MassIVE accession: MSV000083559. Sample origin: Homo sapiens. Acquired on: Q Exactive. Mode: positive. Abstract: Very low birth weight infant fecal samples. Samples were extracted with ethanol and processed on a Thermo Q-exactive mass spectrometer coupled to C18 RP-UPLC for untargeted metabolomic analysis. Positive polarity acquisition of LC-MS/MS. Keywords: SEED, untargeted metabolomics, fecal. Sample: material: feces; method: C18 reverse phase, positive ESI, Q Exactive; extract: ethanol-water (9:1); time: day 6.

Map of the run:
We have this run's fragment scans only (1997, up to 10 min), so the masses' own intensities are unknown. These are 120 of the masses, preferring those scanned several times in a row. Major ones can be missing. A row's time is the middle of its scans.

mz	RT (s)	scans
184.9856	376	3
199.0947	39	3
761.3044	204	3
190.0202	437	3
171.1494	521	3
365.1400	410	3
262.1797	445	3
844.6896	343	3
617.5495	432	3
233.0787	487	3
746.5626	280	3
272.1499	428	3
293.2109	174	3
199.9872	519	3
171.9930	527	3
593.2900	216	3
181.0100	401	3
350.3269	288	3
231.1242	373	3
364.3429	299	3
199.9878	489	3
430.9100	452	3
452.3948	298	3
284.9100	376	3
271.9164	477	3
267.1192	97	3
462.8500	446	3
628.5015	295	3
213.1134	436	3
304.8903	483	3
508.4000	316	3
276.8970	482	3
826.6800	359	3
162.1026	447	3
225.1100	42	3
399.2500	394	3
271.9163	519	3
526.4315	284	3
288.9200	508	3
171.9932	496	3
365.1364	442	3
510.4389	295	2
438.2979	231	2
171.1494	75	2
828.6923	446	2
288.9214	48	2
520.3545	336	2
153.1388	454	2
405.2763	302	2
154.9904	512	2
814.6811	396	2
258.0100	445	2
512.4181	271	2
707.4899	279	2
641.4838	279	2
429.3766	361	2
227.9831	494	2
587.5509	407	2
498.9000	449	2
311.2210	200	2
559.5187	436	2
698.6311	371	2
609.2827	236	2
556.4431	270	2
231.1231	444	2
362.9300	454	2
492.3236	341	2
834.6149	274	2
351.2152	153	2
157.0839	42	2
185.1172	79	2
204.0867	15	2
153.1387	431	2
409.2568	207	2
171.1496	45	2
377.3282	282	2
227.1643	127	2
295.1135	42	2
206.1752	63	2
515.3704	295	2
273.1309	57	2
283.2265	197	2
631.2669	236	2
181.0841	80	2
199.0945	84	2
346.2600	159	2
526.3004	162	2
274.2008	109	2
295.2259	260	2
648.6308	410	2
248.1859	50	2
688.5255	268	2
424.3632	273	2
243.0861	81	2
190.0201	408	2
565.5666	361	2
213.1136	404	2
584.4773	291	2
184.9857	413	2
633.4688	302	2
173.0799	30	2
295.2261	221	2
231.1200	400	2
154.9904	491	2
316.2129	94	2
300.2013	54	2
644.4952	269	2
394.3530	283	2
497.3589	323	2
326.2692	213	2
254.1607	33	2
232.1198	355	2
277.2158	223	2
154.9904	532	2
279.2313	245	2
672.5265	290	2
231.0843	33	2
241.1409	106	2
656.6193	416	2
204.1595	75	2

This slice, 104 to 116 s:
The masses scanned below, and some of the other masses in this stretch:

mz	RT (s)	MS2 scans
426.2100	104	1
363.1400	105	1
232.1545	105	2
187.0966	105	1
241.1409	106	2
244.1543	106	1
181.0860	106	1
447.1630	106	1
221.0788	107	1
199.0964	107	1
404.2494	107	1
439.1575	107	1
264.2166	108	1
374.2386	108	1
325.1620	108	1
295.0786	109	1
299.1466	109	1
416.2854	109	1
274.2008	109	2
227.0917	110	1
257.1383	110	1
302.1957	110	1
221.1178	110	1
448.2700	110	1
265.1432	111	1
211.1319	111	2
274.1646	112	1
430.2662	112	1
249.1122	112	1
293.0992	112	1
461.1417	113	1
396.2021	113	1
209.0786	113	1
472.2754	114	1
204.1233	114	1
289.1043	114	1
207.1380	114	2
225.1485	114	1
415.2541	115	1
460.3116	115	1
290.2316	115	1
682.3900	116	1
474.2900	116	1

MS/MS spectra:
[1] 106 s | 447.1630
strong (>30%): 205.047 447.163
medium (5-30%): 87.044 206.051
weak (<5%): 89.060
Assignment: Fragments with one fitting formula: 87.044 C4H7O2+.

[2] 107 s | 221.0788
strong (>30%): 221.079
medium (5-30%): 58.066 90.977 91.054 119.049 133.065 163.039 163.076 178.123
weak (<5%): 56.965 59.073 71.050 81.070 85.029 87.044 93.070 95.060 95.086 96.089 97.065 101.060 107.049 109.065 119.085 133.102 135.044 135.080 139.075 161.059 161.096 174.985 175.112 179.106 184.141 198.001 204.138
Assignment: Ion formula probably C10H14NaO4+.

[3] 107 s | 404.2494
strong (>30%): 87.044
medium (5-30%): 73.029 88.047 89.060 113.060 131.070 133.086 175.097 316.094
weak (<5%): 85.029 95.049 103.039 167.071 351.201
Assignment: Ion formula C16H38NO10+; adduct and structure open. Another ion of the same compound would help confirm this. (p = 0.91).
Peak assignments: m/z 73.029 C3H5O2+; m/z 85.029 C4H5O2+; m/z 87.044 C4H7O2+; m/z 89.060 C4H9O2+; m/z 95.049 C6H7O+; m/z 113.060 C6H9O2+; m/z 131.070 C6H11O3+; m/z 133.086 C6H13O3+; m/z 167.071 C9H11O3+; m/z 175.097 C8H15O4+

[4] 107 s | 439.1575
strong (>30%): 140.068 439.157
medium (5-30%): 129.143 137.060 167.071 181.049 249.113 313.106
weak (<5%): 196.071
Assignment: Ion formula probably C19H28NaO10+. Another ion of the same compound would help confirm this.

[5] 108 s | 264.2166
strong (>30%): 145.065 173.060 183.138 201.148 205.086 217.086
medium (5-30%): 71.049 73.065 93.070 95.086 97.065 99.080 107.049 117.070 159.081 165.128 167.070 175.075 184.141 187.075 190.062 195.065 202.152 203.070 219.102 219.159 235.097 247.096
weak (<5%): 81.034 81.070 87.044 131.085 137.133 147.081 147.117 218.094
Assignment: Ion formula probably C13H30NO4+. This scan alone may not settle the call. Much of the strong signal is not assigned to this ion.

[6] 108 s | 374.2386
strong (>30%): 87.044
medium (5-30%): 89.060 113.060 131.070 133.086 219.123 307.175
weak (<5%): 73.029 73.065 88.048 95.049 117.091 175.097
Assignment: Ion formula probably C15H36NO9+. (p = 0.66).
Possible structures for C15H32O9 [M+NH4]+ (probability): COC(O)COCCOCCOCCOCCOCCOCCO, p=41%; other, p=59%
Peak assignments: m/z 87.044 C4H7O2+; m/z 89.060 C4H9O2+; m/z 113.060 C6H9O2+; m/z 131.070 C6H11O3+; m/z 133.086 C6H13O3+; m/z 175.097 C8H15O4+; m/z 307.175 C14H27O7+

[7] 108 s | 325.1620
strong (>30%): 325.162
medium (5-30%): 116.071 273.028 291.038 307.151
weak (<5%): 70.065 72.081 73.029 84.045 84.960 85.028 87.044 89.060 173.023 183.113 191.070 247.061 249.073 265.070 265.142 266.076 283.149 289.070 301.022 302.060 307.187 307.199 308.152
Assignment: Losses from the precursor: H2O to 307.151. Fragments with one fitting formula: 116.071 C5H10NO2+, 87.044 C4H7O2+, 72.081 C4H10N+, 70.065 C4H8N+. Possible markers: 70.065 (proline immonium).

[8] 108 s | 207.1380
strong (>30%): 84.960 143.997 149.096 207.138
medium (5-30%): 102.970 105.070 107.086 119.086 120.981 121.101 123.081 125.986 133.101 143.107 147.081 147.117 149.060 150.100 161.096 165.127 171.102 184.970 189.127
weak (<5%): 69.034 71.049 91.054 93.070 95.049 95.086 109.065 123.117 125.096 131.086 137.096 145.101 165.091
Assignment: Ion formula C13H19O2+; adduct and structure open. Much of the strong signal is not assigned to this ion.

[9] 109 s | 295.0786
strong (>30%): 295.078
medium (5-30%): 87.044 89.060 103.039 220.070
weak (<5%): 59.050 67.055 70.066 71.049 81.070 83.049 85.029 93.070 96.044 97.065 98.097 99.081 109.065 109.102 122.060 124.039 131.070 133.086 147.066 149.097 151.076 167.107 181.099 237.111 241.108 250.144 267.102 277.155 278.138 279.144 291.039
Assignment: Fragments with one fitting formula: 109.102 C8H13+, 103.039 C4H7O3+, 93.070 C7H9+, 89.060 C4H9O2+, 87.044 C4H7O2+, 85.029 C4H5O2+, 81.070 C6H9+, 70.066 C4H8N+, 67.055 C5H7+, 59.050 C3H7O+. Possible markers: 89.060 (polyethylene glycol unit), 70.066 (proline immonium).

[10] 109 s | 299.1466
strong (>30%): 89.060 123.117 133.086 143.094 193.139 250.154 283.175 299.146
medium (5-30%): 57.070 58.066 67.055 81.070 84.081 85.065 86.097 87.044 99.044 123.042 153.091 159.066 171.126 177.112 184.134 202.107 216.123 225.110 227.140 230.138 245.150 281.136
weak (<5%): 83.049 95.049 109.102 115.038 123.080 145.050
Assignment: Losses from the precursor: H2O to 281.136. Fragments with one fitting formula: 123.117 C9H15+, 109.102 C8H13+, 89.060 C4H9O2+, 87.044 C4H7O2+, 86.097 C5H12N+, 84.081 C5H10N+, 81.070 C6H9+, 67.055 C5H7+, 58.066 C3H8N+, 57.070 C4H9+. Possible markers: 89.060 (polyethylene glycol unit), 86.097 (leucine or isoleucine immonium). Tentative formulas, best first: C10H23N2O8+, score 0.25.

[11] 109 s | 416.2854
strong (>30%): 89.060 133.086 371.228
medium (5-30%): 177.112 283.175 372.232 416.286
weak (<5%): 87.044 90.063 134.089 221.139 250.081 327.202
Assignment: Likely formula C18H38O9 ([M+NH4]+, ion C18H42NO9+). (p = 0.84).
Possible structures for C18H38O9 [M+NH4]+ (probability): 3,6,9,12,15,18,21,24-octaoxahexacosan-1-ol, CCOCCOCCOCCOCCOCCOCCOCCOCCO, p=41%; other, p=59%
Peak assignments: m/z 89.060 C4H9O2+; m/z 133.086 C6H13O3+; m/z 177.112 C8H17O4+; m/z 283.175 C12H27O7+; m/z 371.228 C16H35O9+ (loss of C2H7N); m/z 416.286 C18H42NO9+ (precursor)

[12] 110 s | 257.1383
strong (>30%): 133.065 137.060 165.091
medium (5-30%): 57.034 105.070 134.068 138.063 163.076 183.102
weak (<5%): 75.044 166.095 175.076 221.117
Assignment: [M+H]+ of C13H20O5; best candidate, uncertain: 2-[4-(3-Hydroxypropyl)-2-methoxyphenoxy]-1,3-propanediol, COc1cc(CCCO)ccc1OC(CO)CO. (p = 0.64).
Possible structures for C13H20O5 [M+H]+ (probability): 2-[4-(3-Hydroxypropyl)-2-methoxyphenoxy]-1,3-propanediol, COc1cc(CCCO)ccc1OC(CO)CO, p=64%; other, p=36%
Peak assignments: m/z 57.034 C3H5O+; m/z 75.044 C3H7O2+; m/z 105.070 C8H9+; m/z 133.065 C9H9O+; m/z 137.060 C8H9O2+; m/z 163.076 C10H11O2+; m/z 165.091 C10H13O2+ (loss of C3H8O3); m/z 175.076 C11H11O2+; m/z 183.102 C10H15O3+ (loss of C3H6O2)

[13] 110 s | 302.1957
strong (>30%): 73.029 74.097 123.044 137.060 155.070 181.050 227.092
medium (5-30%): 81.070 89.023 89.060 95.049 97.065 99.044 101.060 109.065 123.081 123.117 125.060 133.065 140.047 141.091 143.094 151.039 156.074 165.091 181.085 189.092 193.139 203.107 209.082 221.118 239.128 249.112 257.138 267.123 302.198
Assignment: Ion formula probably C15H28NO5+. (p = 0.64).
Peak assignments: m/z 73.029 C3H5O2+; m/z 74.097 C4H12N+; m/z 81.070 C6H9+; m/z 89.023 C3H5O3+; m/z 89.060 C4H9O2+; m/z 95.049 C6H7O+; m/z 97.065 C6H9O+; m/z 99.044 C5H7O2+; m/z 101.060 C5H9O2+; m/z 109.065 C7H9O+; m/z 123.044 C7H7O2+; m/z 123.081 C8H11O+; m/z 123.117 C9H15+; m/z 125.060 C7H9O2+; m/z 133.065 C9H9O+; m/z 137.060 C8H9O2+; m/z 140.047 C7H8O3+•; m/z 141.091 C8H13O2+; m/z 151.039 C8H7O3+; m/z 155.070 C8H11O3+; m/z 165.091 C10H13O2+; m/z 189.092 C12H13O2+; m/z 203.107 C13H15O2+; m/z 221.118 C13H17O3+; m/z 239.128 C13H19O4+; m/z 257.138 C13H21O5+ (loss of C2H7N); m/z 302.198 C15H28NO5+ (precursor)

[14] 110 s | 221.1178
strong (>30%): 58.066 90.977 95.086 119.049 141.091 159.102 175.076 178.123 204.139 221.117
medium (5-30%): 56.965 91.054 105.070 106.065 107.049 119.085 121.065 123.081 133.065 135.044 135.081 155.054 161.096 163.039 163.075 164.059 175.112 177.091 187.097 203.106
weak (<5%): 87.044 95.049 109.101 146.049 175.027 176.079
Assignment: Likely formula C13H16O3 ([M+H]+, ion C13H17O3+). (p = 0.86).
Possible structures for C13H16O3 [M+H]+ (probability): Ethyl 2-benzylacetoacetate, CCOC(=O)C(Cc1ccccc1)C(C)=O, p=15%; other, p=85%
Peak assignments: m/z 87.044 C4H7O2+; m/z 91.054 C7H7+; m/z 95.086 C7H11+; m/z 105.070 C8H9+; m/z 107.049 C7H7O+; m/z 119.049 C8H7O+; m/z 119.085 C9H11+; m/z 121.065 C8H9O+; m/z 123.081 C8H11O+ (loss of C5H6O2); m/z 133.065 C9H9O+ (loss of C4H8O2); m/z 135.044 C8H7O2+ (loss of C5H10O); m/z 135.081 C9H11O+ (loss of C4H6O2); m/z 141.091 C8H13O2+ (loss of C5H4O); m/z 161.096 C11H13O+ (loss of C2H4O2); m/z 163.039 C9H7O3+ (loss of C4H10); m/z 163.075 C10H11O2+ (loss of C3H6O); m/z 175.076 C11H11O2+ (loss of C2H6O); m/z 175.112 C12H15O+ (loss of CH2O2); m/z 177.091 C11H13O2+ (loss of C2H4O); m/z 203.106 C13H15O2+ (loss of H2O); m/z 221.117 C13H17O3+ (precursor)

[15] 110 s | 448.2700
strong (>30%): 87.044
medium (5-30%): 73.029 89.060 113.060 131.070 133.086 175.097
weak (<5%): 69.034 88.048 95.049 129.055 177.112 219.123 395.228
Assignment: Fragments with one fitting formula: 89.060 C4H9O2+, 87.044 C4H7O2+, 73.029 C3H5O2+. Possible markers: 89.060 (polyethylene glycol unit). Tentative formulas, best first: C25H38NO6+, score 0.49.

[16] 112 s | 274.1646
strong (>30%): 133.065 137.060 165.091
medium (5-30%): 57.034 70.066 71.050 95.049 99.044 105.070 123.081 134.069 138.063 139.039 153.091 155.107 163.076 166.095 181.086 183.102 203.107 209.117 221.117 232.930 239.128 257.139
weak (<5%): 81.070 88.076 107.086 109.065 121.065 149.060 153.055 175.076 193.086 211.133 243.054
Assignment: Comes out with scan 12, and the two masses fit one molecule, C13H20O5, as [M+H]+ there and [M+NH4]+ here. That would make the ion C13H24NO5+.
Possible structures for C13H20O5 [M+NH4]+ (probability): 2-[4-(3-Hydroxypropyl)-2-methoxyphenoxy]-1,3-propanediol, COc1cc(CCCO)ccc1OC(CO)CO, p=34%; other, p=66%
Peak assignments: m/z 57.034 C3H5O+; m/z 71.050 C4H7O+; m/z 95.049 C6H7O+; m/z 99.044 C5H7O2+; m/z 105.070 C8H9+; m/z 123.081 C8H11O+; m/z 133.065 C9H9O+; m/z 137.060 C8H9O2+; m/z 139.039 C7H7O3+; m/z 153.091 C9H13O2+; m/z 155.107 C9H15O2+; m/z 163.076 C10H11O2+; m/z 165.091 C10H13O2+; m/z 181.086 C10H13O3+; m/z 183.102 C10H15O3+ (loss of C3H9NO2); m/z 203.107 C13H15O2+; m/z 209.117 C12H17O3+; m/z 221.117 C13H17O3+ (loss of 2 H2O + NH3); m/z 239.128 C13H19O4+ (loss of H2O + NH3); m/z 257.139 C13H21O5+ (loss of NH3)

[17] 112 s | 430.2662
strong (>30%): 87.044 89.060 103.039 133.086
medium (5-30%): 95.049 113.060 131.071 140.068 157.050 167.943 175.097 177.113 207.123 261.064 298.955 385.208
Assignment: Likely formula C18H36O10 ([M+NH4]+, ion C18H40NO10+). (p = 0.82).
Possible structures for C18H36O10 [M+NH4]+ (probability): CCOC(=O)COCCOCCOCCOCCOCCOCCOCCO, p=11%; COC(=O)CCOCCOCCOCCOCCOCCOCCOCCO, p=6%; other, p=83%
Peak assignments: m/z 87.044 C4H7O2+; m/z 89.060 C4H9O2+; m/z 95.049 C6H7O+; m/z 103.039 C4H7O3+; m/z 113.060 C6H9O2+; m/z 131.071 C6H11O3+; m/z 133.086 C6H13O3+; m/z 157.050 C7H9O4+; m/z 175.097 C8H15O4+; m/z 177.113 C8H17O4+; m/z 207.123 C9H19O5+; m/z 385.208 C16H33O10+ (loss of C2H7N)

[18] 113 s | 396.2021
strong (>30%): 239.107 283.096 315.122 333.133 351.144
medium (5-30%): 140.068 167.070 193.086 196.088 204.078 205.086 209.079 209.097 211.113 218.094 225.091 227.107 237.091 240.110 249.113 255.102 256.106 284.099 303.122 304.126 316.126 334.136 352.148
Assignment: Likely formula C20H26O7 ([M+NH4]+, ion C20H30NO7+). (p = 0.75).
Peak assignments: m/z 167.070 C9H11O3+; m/z 193.086 C11H13O3+; m/z 205.086 C12H13O3+; m/z 209.097 C15H13O+; m/z 211.113 C15H15O+; m/z 249.113 C14H17O4+; m/z 283.096 C17H15O4+; m/z 303.122 C17H19O5+; m/z 315.122 C18H19O5+; m/z 333.133 C18H21O6+; m/z 351.144 C18H23O7+ (loss of C2H7N)

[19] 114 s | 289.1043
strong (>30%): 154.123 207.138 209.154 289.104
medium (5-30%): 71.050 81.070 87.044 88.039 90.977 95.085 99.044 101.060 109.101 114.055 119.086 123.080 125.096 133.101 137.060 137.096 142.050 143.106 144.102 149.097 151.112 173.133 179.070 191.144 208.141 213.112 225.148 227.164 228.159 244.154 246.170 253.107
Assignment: Ion formula C14H18NaO5+; adduct and structure open. Another ion of the same compound would help confirm this. Much of the strong signal is not assigned to this ion.

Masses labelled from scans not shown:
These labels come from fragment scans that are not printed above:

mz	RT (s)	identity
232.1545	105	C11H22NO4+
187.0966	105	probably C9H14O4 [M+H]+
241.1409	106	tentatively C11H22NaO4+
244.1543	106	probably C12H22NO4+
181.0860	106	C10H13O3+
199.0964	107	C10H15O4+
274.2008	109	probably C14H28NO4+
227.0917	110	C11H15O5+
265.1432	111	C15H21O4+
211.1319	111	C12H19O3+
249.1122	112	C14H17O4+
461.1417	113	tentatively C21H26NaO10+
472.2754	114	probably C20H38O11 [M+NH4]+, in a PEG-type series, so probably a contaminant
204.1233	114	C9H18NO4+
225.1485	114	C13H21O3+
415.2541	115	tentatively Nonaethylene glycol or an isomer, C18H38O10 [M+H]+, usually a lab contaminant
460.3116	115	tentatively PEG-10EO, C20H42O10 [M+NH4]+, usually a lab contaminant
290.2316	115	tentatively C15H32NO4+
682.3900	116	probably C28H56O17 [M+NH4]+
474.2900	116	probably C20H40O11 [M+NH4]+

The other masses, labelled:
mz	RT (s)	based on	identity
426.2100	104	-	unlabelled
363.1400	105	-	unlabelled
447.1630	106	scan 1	unlabelled
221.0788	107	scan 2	tentatively C10H14NaO4+
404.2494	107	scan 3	probably C16H38NO10+
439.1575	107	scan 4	tentatively C19H28NaO10+
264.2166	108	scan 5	tentatively C13H30NO4+ (the spectrum may be mixed)
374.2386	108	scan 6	tentatively C15H36NO9+
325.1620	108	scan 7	unlabelled
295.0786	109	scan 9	unlabelled
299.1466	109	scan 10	unlabelled
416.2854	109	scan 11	probably C18H38O9 [M+NH4]+, in a PEG-type series, so probably a contaminant
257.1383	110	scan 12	tentatively 2-[4-(3-Hydroxypropyl)-2-methoxyphenoxy]-1,3-propanediol, C13H20O5 [M+H]+
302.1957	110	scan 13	tentatively C15H28NO5+
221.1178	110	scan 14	probably C13H16O3 [M+H]+
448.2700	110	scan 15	unlabelled
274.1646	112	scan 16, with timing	probably [M+NH4]+ of the molecule that gives 257.1383 (C13H20O5)
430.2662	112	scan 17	probably C18H36O10 [M+NH4]+
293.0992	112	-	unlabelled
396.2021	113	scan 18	probably C20H26O7 [M+NH4]+
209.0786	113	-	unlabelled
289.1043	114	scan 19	probably C14H18NaO5+ (the spectrum may be mixed)
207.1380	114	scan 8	probably C13H19O2+ (the spectrum may be mixed)

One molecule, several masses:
- At 110 s, 2 masses probably come from one molecule, tentatively 2-[4-(3-Hydroxypropyl)-2-methoxyphenoxy]-1,3-propanediol (C13H20O5): 257.1383 [M+H]+ and 274.1646 [M+NH4]+.